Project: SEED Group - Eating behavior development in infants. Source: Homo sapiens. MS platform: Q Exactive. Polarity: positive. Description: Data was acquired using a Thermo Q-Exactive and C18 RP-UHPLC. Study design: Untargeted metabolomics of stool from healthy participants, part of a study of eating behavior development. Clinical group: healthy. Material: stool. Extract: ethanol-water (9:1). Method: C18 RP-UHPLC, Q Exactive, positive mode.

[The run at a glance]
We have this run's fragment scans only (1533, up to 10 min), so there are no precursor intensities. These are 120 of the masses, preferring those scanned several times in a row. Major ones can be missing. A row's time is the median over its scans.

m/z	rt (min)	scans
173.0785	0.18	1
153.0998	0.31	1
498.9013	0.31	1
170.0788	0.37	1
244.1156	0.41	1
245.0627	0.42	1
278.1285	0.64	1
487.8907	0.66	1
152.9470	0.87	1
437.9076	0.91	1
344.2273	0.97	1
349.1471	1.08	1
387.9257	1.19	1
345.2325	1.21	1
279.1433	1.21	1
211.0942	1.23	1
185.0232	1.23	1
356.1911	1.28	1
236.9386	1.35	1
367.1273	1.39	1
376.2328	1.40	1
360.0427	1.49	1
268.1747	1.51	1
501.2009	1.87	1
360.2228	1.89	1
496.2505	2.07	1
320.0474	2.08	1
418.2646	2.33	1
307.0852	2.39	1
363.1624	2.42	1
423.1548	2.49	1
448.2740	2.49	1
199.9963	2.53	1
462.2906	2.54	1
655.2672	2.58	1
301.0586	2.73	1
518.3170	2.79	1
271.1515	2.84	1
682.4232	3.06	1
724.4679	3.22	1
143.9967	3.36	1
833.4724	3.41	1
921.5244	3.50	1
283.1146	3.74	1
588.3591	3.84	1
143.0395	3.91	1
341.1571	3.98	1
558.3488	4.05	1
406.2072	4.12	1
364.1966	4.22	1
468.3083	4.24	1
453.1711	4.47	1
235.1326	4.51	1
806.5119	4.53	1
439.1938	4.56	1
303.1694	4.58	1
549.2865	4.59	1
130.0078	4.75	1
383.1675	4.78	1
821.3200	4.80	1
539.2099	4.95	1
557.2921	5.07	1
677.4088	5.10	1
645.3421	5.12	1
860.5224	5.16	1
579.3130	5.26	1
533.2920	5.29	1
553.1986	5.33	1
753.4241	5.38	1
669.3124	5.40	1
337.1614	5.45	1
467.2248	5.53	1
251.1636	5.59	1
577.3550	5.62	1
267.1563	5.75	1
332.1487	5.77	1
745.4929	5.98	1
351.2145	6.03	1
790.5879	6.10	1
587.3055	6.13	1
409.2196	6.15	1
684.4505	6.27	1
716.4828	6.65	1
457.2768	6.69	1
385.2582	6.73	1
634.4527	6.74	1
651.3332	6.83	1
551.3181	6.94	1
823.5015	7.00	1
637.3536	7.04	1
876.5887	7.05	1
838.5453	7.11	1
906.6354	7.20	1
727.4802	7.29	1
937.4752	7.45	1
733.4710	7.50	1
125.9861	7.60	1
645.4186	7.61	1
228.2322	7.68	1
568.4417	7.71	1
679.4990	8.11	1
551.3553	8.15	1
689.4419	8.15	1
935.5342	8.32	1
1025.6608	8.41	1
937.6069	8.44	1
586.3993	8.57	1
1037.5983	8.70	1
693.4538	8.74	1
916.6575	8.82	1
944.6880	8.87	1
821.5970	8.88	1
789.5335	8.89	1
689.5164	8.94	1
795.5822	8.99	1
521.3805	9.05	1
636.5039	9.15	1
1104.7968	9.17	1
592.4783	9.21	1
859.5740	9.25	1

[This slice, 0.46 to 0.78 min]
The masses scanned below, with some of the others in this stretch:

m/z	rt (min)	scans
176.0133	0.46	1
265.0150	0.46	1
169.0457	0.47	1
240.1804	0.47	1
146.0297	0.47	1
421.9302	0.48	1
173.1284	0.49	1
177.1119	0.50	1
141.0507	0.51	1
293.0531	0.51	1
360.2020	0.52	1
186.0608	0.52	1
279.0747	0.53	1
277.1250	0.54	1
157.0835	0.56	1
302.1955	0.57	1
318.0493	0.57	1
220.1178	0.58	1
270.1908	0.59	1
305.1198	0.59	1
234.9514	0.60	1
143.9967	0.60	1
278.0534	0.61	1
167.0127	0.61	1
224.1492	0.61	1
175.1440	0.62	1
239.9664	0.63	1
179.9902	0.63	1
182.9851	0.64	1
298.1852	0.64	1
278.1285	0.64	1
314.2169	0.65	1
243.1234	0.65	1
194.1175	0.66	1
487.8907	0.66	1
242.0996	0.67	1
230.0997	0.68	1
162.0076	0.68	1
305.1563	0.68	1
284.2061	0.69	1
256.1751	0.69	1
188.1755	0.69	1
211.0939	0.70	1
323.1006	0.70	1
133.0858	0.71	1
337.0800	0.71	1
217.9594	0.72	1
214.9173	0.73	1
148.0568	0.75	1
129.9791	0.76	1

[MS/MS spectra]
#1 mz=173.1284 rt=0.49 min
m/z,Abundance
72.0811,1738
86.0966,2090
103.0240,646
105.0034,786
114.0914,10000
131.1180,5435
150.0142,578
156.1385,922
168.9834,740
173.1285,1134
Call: Ion C8H17N2O2+, likely [M+H]+ of C8H16N2O2; structure open. Class: Carboxylic acids and derivatives.
Assigned peaks:
  72.0811 C4H10N+
  86.0966 C5H12N+ (C3H5NO2 lost)
  114.0914 C6H12NO+ (C2H5NO lost)
  131.1180 C6H15N2O+ (C2H2O lost)
  173.1285 C8H17N2O2+ (precursor)

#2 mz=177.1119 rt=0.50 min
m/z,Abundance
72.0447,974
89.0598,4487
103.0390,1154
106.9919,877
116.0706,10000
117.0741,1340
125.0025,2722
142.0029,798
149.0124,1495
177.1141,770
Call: Ion C8H17O4+, likely [M+H]+ of C8H16O4; structure open. Much of the strong signal is not assigned to this ion.

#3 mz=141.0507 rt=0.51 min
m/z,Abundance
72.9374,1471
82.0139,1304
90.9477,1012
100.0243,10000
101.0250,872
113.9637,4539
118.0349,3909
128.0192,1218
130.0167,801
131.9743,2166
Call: Probably not a sample metabolite as such: magnesium adduct ion, MgC4H9N2O2+.

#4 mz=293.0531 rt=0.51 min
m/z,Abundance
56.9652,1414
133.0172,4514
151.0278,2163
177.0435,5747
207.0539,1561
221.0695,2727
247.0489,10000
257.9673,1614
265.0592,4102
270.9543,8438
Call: Probably not a sample metabolite as such: calcium adduct ion, CaC9H17O8+.

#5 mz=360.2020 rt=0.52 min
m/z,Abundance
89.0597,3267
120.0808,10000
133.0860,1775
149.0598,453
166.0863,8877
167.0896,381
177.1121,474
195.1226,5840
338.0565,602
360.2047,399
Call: Tentative formulas, best first: C17H30NO7+ 0.61. If C17H30NO7+: assigned ions: 195.1226 C8H19O5+, 177.1121 C8H17O4+, 166.0863 C9H12NO2+, 149.0598 C9H9O2+, 89.0597 C4H9O2+. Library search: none.

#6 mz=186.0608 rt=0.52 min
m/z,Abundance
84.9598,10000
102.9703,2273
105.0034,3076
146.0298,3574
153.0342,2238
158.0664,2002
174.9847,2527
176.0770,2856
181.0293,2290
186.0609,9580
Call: Precursor loses CO to 158.0664. No confident formula. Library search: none.

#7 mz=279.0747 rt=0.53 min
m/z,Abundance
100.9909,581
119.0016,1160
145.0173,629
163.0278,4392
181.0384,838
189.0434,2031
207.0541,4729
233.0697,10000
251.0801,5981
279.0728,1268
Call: Likely metal adduct ion.

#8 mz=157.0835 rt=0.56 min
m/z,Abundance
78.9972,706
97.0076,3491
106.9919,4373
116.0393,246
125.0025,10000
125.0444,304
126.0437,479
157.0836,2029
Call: Best ion formula, uncertain: C6H14NaO3+. This scan alone may not settle the call. Much of the strong signal is not assigned to this ion.

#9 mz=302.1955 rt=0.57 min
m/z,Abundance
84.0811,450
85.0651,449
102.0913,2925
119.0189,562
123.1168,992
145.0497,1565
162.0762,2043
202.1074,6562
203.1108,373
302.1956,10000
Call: [M+H]+ of C15H27NO5, probably CC1(C)CC(O)CC(C)(C)N1CCOC(=O)CCC(=O)O.
Structure candidates for C15H27NO5 [M+H]+, most likely first:
  CC1(C)CC(O)CC(C)(C)N1CCOC(=O)CCC(=O)O (71%)
  other (29%)
Assigned peaks:
  84.0811 C5H10N+ tetrahydropyridinium (piperidine type)
  85.0651 C5H9O+
  102.0913 C5H12NO+
  123.1168 C9H15+
  145.0497 C6H9O4+
  162.0762 C6H12NO4+
  202.1074 C9H16NO4+
  302.1956 C15H28NO5+ (precursor)

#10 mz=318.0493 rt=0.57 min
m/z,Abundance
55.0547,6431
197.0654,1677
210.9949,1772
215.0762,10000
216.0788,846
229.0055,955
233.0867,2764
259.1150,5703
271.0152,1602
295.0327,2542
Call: Fragments with one fitting formula: 55.0547 C4H7+. No confident formula. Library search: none.

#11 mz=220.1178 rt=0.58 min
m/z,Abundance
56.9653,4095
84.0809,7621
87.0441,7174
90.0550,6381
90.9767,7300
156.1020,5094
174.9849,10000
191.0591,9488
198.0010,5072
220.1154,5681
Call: Ion C9H18NO5+, likely [M+H]+ of C9H17NO5; structure open.

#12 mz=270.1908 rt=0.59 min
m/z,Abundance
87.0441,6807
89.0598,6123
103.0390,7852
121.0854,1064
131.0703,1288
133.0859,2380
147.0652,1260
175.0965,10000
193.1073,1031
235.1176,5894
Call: Ion C11H28NO6+, likely [M+NH4]+ of C11H24O6; structure open.
Assigned peaks:
  87.0441 C4H7O2+
  89.0598 C4H9O2+
  103.0390 C4H7O3+
  121.0854 C5H13O3+
  131.0703 C6H11O3+
  147.0652 C6H11O4+
  175.0965 C8H15O4+
  193.1073 C8H17O5+

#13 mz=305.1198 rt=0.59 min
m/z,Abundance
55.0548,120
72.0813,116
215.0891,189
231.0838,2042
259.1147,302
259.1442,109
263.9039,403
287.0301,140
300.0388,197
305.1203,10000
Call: Best ion formula, uncertain: C11H22NaO8+. This scan alone may not settle the call.
Assigned peaks:
  55.0548 C4H7+
  215.0891 C8H16NaO5+ (C3H6O3 lost)
  231.0838 C8H16NaO6+ (C3H6O2 lost)
  259.1147 C10H20NaO6+ (CH2O2 lost)
  305.1203 C11H22NaO8+ (precursor)

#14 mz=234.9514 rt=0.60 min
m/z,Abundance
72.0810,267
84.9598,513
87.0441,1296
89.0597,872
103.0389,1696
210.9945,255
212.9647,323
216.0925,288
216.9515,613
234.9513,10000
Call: No confident formula. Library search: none.

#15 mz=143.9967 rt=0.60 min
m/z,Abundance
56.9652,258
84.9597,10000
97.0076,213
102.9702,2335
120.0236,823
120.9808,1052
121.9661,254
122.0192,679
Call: Likely inorganic or metal-containing ion.

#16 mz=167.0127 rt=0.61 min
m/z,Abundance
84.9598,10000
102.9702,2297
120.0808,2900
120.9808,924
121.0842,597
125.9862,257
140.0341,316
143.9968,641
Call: Probably not a sample metabolite as such: calcium adduct ion, CaC5H7N2O2+.

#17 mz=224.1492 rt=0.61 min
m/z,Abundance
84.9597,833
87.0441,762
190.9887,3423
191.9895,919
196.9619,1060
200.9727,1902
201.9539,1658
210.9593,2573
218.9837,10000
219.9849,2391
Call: Best ion formula, uncertain: C9H22NO5+. Another ion of the same compound would help confirm this. Much of the strong signal is not assigned to this ion.

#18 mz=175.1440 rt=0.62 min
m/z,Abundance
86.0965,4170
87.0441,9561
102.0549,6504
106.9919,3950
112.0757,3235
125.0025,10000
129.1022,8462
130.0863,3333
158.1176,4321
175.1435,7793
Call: Ion formula C8H19N2O2+; adduct and structure open.
Assigned peaks:
  86.0965 C5H12N+ (C3H7NO2 lost)
  87.0441 C4H7O2+ (C4H12N2 lost)
  102.0549 C4H8NO2+ (C4H11N lost)
  112.0757 C6H10NO+
  129.1022 C6H13N2O+ (C2H6O lost)
  130.0863 C6H12NO2+ (C2H7N lost)
  158.1176 C8H16NO2+ (NH3 lost)
  175.1435 C8H19N2O2+ (precursor)

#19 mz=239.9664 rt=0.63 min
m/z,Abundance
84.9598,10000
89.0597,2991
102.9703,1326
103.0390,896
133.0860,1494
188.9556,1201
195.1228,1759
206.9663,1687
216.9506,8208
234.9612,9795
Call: Probably not a sample metabolite as such: calcium adduct ion, CaC3H6NO9+.

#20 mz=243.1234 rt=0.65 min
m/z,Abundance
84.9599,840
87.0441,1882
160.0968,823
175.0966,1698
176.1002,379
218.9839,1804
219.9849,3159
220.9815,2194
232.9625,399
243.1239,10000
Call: Fragments with one fitting formula: 87.0441 C4H7O2+. No confident formula. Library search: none.

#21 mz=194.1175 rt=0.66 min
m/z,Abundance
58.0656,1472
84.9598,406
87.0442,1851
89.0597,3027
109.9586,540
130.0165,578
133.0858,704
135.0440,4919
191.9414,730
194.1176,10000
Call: Ion formula C11H16NO2+; adduct and structure open.
Structure candidates for C11H16NO2 [M]+, most likely first:
  (4-carboxyphenyl)methyl-trimethylazanium, C[N+](C)(C)Cc1ccc(C(=O)O)cc1 (27%)
  other (73%)
Assigned peaks:
  58.0656 C3H8N+
  87.0442 C4H7O2+
  135.0440 C8H7O2+ (C3H9N lost)
  194.1176 C11H16NO2+ (precursor)

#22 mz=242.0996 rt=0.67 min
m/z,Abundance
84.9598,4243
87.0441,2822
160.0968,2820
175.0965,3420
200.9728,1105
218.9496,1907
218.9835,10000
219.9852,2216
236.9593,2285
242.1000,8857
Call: Ion formula C9H17NNaO5+; adduct and structure open. This scan alone may not settle the call. Much of the strong signal is not assigned to this ion.

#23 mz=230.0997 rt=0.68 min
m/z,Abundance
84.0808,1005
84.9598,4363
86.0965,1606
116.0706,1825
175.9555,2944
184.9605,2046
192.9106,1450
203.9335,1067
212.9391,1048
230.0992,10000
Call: Fragments with one fitting formula: 116.0706 C5H10NO2+, 86.0965 C5H12N+, 84.0808 C5H10N+. Often a marker: 86.0965 (leucine or isoleucine immonium), 84.0808 (lysine or pipecolate immonium); isomers are possible. No confident formula. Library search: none.

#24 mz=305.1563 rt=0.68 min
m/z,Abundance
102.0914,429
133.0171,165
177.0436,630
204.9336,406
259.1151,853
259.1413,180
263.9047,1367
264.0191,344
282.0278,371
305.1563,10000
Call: Precursor loses C2H6O to 259.1151. Fragments with one fitting formula: 102.0914 C5H12NO+. No confident formula. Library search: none.

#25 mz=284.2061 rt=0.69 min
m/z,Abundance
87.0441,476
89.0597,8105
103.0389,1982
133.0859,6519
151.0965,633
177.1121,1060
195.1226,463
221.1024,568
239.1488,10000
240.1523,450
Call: Tentatively 3,6,9,12,15-Pentaoxaheptadecan-1-ol, CCOCCOCCOCCOCCOCCO (C12H26O6, [M+NH4]+). Class: Organooxygen compounds.
Structure candidates for C12H26O6 [M+NH4]+, most likely first:
  3,6,9,12,15-Pentaoxaheptadecan-1-ol, CCOCCOCCOCCOCCOCCO (54%)
  other (46%)
Assigned peaks:
  87.0441 C4H7O2+
  89.0597 C4H9O2+
  103.0389 C4H7O3+
  151.0965 C6H15O4+
  195.1226 C8H19O5+ (C4H11NO lost)
  239.1488 C10H23O6+ (C2H7N lost)

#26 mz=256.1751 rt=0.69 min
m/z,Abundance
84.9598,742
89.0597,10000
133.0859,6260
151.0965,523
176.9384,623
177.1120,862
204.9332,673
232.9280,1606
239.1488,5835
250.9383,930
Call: Likely pentaethylene glycol, OCCOCCOCCOCCOCCO or a close isomer (C10H22O6, [M+NH4]+). Class: Organooxygen compounds.
Structure candidates for C10H22O6 [M+NH4]+, most likely first:
  pentaethylene glycol, OCCOCCOCCOCCOCCO (45%)
  other (55%)
Assigned peaks:
  89.0597 C4H9O2+
  151.0965 C6H15O4+
  177.1120 C8H17O4+
  239.1488 C10H23O6+ (NH3 lost)

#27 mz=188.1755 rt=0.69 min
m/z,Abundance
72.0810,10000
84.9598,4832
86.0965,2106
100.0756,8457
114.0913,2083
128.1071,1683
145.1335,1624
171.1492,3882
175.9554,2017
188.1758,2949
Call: Tentatively N1-Acetylspermidine, CC(=O)NCCCNCCCCN (C9H21N3O, [M+H]+).
Structure candidates for C9H21N3O [M+H]+, most likely first:
  N1-Acetylspermidine, CC(=O)NCCCNCCCCN (55%)
  N8-Acetylspermidine, CC(=O)NCCCCNCCCN (3%)
  other (42%)
Assigned peaks:
  72.0810 C4H10N+
  86.0965 C5H12N+
  100.0756 C5H10NO+ (C4H12N2 lost)
  114.0913 C6H12NO+ (C3H10N2 lost)
  128.1071 C7H14NO+ (C2H8N2 lost)
  145.1335 C7H17N2O+ (C2H5N lost)
  171.1492 C9H19N2O+ (NH3 lost)
  188.1758 C9H22N3O+ (precursor)

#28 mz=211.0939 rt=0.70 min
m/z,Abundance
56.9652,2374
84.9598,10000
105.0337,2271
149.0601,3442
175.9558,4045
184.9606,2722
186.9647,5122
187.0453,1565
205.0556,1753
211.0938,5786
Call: Best ion formula, uncertain: C9H16NaO4+. Another ion of the same compound would help confirm this. Much of the strong signal is not assigned to this ion.

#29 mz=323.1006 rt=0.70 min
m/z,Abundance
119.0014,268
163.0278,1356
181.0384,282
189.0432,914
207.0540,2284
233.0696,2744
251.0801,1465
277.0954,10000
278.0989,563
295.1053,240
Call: Likely metal adduct ion.

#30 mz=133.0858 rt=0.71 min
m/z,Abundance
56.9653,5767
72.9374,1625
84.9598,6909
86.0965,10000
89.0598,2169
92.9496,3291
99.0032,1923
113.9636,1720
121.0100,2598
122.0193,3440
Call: Fragments with one fitting formula: 89.0598 C4H9O2+. Often a marker: 89.0598 (polyethylene glycol unit); isomers are possible. No confident formula. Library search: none.

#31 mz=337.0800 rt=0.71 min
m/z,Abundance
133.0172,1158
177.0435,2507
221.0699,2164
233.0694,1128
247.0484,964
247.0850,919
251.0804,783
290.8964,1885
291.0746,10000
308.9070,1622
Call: Likely metal adduct ion.

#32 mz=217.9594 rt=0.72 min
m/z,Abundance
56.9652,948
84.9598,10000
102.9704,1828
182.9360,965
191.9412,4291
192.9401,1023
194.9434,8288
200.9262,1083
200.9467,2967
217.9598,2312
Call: Likely inorganic or metal-containing ion.

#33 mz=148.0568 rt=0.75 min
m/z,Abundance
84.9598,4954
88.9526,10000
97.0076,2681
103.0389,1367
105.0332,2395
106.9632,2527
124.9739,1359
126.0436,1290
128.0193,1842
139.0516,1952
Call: No confident formula. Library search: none.

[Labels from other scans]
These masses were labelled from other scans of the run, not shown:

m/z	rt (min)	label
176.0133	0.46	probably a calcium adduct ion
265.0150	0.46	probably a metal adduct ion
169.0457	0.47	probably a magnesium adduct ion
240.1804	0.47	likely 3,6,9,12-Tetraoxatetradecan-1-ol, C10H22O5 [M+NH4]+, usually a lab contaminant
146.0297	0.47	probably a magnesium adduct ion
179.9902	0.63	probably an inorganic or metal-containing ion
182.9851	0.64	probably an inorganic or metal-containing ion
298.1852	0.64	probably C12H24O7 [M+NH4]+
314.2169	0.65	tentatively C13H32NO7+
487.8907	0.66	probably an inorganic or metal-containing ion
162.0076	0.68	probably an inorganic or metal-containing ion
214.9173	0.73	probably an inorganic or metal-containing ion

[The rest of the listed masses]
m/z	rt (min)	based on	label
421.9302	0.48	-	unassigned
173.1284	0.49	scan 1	probably C8H16N2O2 [M+H]+
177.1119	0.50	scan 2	probably C8H16O4 [M+H]+ (the spectrum may be mixed)
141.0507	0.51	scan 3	probably a magnesium adduct ion
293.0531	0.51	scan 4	probably a calcium adduct ion
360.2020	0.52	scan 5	unassigned
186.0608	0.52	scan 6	unassigned
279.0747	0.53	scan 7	probably a metal adduct ion
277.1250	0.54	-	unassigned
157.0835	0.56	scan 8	tentatively C6H14NaO3+ (the spectrum may be mixed)
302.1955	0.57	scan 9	likely CC1(C)CC(O)CC(C)(C)N1CCOC(=O)CCC(=O)O, C15H27NO5 [M+H]+, usually a lab contaminant
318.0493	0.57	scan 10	unassigned
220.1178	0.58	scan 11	probably C9H17NO5 [M+H]+
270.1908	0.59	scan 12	probably C11H24O6 [M+NH4]+
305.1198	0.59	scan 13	tentatively C11H22NaO8+
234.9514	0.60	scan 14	unassigned
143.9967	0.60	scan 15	probably an inorganic or metal-containing ion
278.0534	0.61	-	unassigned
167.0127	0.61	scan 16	probably a calcium adduct ion
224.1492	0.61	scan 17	tentatively C9H22NO5+ (the spectrum may be mixed)
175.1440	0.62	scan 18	C8H19N2O2+
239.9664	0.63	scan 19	probably a calcium adduct ion
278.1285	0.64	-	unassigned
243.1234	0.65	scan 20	unassigned
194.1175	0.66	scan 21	C11H16NO2+
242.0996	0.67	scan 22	probably C9H17NNaO5+ (the spectrum may be mixed)
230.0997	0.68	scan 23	unassigned
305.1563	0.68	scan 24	unassigned
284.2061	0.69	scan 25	tentatively 3,6,9,12,15-Pentaoxaheptadecan-1-ol, C12H26O6 [M+NH4]+, usually a lab contaminant
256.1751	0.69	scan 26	likely pentaethylene glycol or an isomer, C10H22O6 [M+NH4]+, usually a lab contaminant
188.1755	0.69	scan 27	tentatively N1-Acetylspermidine, C9H21N3O [M+H]+
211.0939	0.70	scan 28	tentatively C9H16NaO4+ (the spectrum may be mixed)
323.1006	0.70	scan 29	probably a metal adduct ion
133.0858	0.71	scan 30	unassigned
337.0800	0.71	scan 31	probably a metal adduct ion
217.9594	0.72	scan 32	probably an inorganic or metal-containing ion
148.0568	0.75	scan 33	unassigned
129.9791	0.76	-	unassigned